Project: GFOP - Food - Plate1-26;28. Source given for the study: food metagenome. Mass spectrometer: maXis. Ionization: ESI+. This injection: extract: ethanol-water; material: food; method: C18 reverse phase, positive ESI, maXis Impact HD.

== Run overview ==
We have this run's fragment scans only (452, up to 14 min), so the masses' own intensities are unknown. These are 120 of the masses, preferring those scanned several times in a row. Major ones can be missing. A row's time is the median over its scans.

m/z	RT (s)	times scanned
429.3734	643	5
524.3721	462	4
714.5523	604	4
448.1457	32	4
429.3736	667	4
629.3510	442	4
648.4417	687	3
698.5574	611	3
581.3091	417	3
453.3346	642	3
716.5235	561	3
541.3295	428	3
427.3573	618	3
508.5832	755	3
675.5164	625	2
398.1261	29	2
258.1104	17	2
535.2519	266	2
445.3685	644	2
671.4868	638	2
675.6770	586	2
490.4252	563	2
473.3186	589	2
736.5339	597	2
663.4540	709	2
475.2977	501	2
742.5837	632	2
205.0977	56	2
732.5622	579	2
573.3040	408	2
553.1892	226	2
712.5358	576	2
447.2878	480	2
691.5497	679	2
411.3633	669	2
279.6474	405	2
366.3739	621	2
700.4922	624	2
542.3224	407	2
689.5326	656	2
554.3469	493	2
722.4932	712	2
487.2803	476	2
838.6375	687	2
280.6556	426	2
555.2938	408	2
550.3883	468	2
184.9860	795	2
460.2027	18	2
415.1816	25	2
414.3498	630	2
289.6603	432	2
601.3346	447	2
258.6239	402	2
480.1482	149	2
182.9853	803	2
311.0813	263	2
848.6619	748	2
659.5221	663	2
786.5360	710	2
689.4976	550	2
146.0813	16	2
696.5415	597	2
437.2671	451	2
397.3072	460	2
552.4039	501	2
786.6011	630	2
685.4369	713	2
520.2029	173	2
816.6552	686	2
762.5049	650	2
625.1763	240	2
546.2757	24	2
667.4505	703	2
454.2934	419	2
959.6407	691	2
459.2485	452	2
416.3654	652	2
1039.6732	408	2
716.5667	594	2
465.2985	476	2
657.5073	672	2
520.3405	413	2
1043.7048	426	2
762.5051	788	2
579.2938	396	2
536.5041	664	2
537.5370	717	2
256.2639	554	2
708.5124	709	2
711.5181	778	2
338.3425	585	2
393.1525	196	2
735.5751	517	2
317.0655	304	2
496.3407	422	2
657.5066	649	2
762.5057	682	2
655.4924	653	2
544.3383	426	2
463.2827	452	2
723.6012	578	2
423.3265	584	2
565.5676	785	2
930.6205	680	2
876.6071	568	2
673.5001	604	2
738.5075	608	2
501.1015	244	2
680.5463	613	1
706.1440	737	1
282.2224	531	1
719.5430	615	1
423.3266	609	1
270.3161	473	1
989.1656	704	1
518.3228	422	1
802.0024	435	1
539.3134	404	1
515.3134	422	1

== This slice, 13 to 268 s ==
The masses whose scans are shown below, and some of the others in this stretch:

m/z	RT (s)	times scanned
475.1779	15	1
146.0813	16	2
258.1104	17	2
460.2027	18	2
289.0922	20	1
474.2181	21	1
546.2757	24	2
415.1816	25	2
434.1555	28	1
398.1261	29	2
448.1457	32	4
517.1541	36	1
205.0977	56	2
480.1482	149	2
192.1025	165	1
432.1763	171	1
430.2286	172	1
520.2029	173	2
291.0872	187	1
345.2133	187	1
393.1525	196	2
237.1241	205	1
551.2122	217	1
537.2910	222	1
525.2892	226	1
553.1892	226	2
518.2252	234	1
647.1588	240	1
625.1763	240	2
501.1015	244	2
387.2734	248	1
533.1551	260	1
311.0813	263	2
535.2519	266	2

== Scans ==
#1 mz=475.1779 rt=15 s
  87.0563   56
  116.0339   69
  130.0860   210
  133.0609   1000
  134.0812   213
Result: Fragments with one fitting formula: 134.0812 C5H12NO3+, 116.0339 C4H6NO3+. No formula scored well. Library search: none.

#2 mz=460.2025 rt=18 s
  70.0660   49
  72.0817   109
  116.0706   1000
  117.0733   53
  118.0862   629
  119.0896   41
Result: Fragments with one fitting formula: 118.0862 C5H12NO2+, 116.0706 C5H10NO2+. Candidate ion formulas, none certain: C21H34NO8S+, score 0.12. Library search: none.

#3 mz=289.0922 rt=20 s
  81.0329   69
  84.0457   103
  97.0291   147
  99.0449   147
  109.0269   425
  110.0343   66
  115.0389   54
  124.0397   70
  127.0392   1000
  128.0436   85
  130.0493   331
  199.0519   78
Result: Composition C12H17O8+; not identified further. This scan alone may not settle the call.
Assigned peaks:
81.0329: C5H5O+
97.0291: C5H5O2+
99.0449: C5H7O2+
115.0389: C5H7O3+
127.0392: C6H7O3+

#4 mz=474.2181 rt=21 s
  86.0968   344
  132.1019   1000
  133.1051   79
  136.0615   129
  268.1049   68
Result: Fragments with one fitting formula: 132.1019 C6H14NO2+, 86.0968 C5H12N+. Commonly read as 86.0968 (leucine or isoleucine immonium), though other structures fit. No formula scored well. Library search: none.

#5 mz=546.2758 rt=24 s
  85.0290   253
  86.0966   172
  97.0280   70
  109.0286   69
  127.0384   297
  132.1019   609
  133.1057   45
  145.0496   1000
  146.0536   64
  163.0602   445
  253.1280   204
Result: Fragments with one fitting formula: 132.1019 C6H14NO2+, 109.0286 C6H5O2+, 86.0966 C5H12N+, 85.0290 C4H5O2+. Commonly read as 86.0966 (leucine or isoleucine immonium), though other structures fit. No formula scored well. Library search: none.

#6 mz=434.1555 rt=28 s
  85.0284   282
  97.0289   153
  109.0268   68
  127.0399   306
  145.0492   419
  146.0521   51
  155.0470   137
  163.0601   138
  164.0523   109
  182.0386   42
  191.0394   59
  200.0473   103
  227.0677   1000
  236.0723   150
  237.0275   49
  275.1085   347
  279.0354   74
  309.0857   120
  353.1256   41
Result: Fragments with one fitting formula: 97.0289 C5H5O2+, 85.0284 C4H5O2+. No formula scored well. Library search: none.

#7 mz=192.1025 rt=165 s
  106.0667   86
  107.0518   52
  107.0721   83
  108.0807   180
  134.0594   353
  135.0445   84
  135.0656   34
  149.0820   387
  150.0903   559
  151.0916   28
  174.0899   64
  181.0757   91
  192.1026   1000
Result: Composition C11H14NO2+; not identified further. This scan alone may not settle the call.

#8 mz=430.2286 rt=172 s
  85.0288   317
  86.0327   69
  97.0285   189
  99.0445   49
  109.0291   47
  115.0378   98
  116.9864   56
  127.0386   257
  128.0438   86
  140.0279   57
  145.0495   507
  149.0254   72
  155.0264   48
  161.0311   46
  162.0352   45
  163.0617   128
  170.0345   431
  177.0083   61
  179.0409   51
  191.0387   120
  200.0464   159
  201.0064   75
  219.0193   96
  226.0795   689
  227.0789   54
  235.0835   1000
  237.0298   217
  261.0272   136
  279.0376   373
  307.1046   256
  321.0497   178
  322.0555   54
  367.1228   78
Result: Composition C17H36NO11+; not identified further. This scan alone may not settle the call.

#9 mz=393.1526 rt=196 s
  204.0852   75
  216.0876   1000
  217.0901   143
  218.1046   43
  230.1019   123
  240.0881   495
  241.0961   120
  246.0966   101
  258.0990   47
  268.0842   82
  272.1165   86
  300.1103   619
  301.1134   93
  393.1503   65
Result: Tentatively COC(=O)NC(C(=O)OC)C(O)Cc1c(C)nc2n(C)c3nc[nH]c3c(=O)n12 (C16H20N6O6, [M+H]+).
Assigned peaks:
218.1046: C10H12N5O+
230.1019: C10H16NO5+
240.0881: C12H10N5O+
241.0961: C12H11N5O+•
246.0966: C8H14N4O5+•
258.0990: C12H12N5O2+
268.0842: C13H10N5O2+
300.1103: C14H14N5O3+
393.1503: C16H21N6O6+ (precursor)
Ranked candidates for C16H20N6O6 [M+H]+:
COC(=O)NC(C(=O)OC)C(O)Cc1c(C)nc2n(C)c3nc[nH]c3c(=O)n12 0.67
COC(=O)NC(CC(O)c1c(C)nc2n(C)c3nc[nH]c3c(=O)n12)C(=O)OC (in silico) 0.03
none of these 0.30

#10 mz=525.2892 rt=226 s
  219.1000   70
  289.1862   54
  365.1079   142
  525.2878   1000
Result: Composition C22H46NaO12+; not identified further. Another ion of the same compound would help confirm this.

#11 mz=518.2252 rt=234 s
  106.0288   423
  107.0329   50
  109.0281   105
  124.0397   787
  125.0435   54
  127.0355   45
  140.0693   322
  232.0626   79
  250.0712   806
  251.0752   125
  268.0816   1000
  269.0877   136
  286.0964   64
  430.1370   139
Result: Fragments with one fitting formula: 124.0397 C6H6NO2+. No formula scored well. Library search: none.

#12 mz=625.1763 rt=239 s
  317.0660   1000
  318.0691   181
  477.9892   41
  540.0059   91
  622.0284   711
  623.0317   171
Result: Composition C28H33O16+; not identified further. This scan alone may not settle the call.

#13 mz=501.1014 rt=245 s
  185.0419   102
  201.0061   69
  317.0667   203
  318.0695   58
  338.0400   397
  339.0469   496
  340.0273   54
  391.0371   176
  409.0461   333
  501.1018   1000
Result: C22H22NaO12+; most likely C22H22O12 as [M+Na]+. No structure assigned.
Assigned peaks:
185.0419: C6H10NaO5+
317.0667: C16H13O7+
338.0400: C16H11NaO7+•
339.0469: C16H12NaO7+
501.1018: C22H22NaO12+ (precursor)
Ranked candidates for C22H22O12 [M+Na]+:
Rhamnetin 3-galactoside, COc1cc(O)c2c(=O)c(OC3OC(CO)C(O)C(O)C3O)c(-c3ccc(O)c(O)c3)oc2c1 0.22
Isorhamnetin-3-O-glucoside, COc1cc(-c2oc3cc(O)cc(O)c3c(=O)c2OC2OC(CO)C(O)C(O)C2O)ccc1O 0.20
none of these 0.58

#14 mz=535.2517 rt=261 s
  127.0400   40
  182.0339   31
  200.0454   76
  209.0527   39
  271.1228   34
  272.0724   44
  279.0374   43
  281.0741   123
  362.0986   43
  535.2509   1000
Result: Composition C26H40NaO10+; not identified further. Another ion of the same compound would help confirm this.

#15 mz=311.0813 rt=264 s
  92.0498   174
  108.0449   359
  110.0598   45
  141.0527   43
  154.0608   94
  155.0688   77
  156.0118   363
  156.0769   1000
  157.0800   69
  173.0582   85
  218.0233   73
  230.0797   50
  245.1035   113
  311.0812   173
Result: [M+H]+ of C12H14N4O4S, probably Sulfadimethoxine, COc1cc(NS(=O)(=O)c2ccc(N)cc2)nc(OC)n1.
Assigned peaks:
92.0498: C6H6N+ (*c1ccc(N)cc1)
108.0449: C6H6NO+
110.0598: C6H8NO+
154.0608: C6H8N3O2+ (*Nc1cc(OC)nc(OC)n1)
156.0118: C6H6NO2S+ (*S(=O)(=O)c1ccc(N)cc1)
156.0769: C6H10N3O2+ (*Nc1cc(OC)nc(OC)n1)
218.0233: C6H8N3O4S+ (*S(=O)(=O)Nc1cc(OC)nc(OC)n1)
245.1035: C12H13N4O2+
311.0812: C12H15N4O4S+ (precursor)
Ranked candidates for C12H14N4O4S [M+H]+:
Sulfadimethoxine, COc1cc(NS(=O)(=O)c2ccc(N)cc2)nc(OC)n1 0.79
sulphamoprine, COc1cc(OC)nc(NS(=O)(=O)c2ccc(N)cc2)n1 0.09
Sulfadoxine, COc1ncnc(NS(=O)(=O)c2ccc(N)cc2)c1OC 0.05
none of these 0.07

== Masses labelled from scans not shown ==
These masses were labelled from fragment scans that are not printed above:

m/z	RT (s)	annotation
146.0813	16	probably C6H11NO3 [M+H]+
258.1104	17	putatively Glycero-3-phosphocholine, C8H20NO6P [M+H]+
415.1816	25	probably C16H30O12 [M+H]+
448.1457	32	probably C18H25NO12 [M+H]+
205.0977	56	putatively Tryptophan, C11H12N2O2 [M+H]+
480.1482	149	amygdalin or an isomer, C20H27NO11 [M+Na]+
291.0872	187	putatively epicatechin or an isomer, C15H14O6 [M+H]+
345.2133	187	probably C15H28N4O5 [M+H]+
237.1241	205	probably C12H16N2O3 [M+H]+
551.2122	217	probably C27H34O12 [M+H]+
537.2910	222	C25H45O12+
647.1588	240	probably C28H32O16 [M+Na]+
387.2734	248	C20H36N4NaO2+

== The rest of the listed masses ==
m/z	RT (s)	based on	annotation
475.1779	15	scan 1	unlabelled
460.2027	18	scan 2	unlabelled
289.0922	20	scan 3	probably C12H17O8+
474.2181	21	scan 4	unlabelled
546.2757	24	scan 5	unlabelled
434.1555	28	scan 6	unlabelled
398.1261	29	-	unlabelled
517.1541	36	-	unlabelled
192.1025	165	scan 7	probably C11H14NO2+
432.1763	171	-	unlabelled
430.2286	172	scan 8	probably C17H36NO11+
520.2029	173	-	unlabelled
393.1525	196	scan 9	tentatively COC(=O)NC(C(=O)OC)C(O)Cc1c(C)nc2n(C)c3nc[nH]c3c(=O)n12, C16H20N6O6 [M+H]+
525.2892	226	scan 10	probably C22H46NaO12+
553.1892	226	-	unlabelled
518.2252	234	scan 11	unlabelled
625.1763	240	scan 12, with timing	probably [M+H]+ of the molecule that gives 647.1588 (C28H32O16)
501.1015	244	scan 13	probably C22H22O12 [M+Na]+
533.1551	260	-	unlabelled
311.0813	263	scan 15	likely Sulfadimethoxine, C12H14N4O4S [M+H]+, often an added standard
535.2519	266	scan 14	probably C26H40NaO10+

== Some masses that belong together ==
- At 240 s, 2 masses probably come from one molecule, C28H32O16: 647.1588 [M+Na]+ and 625.1763 [M+H]+.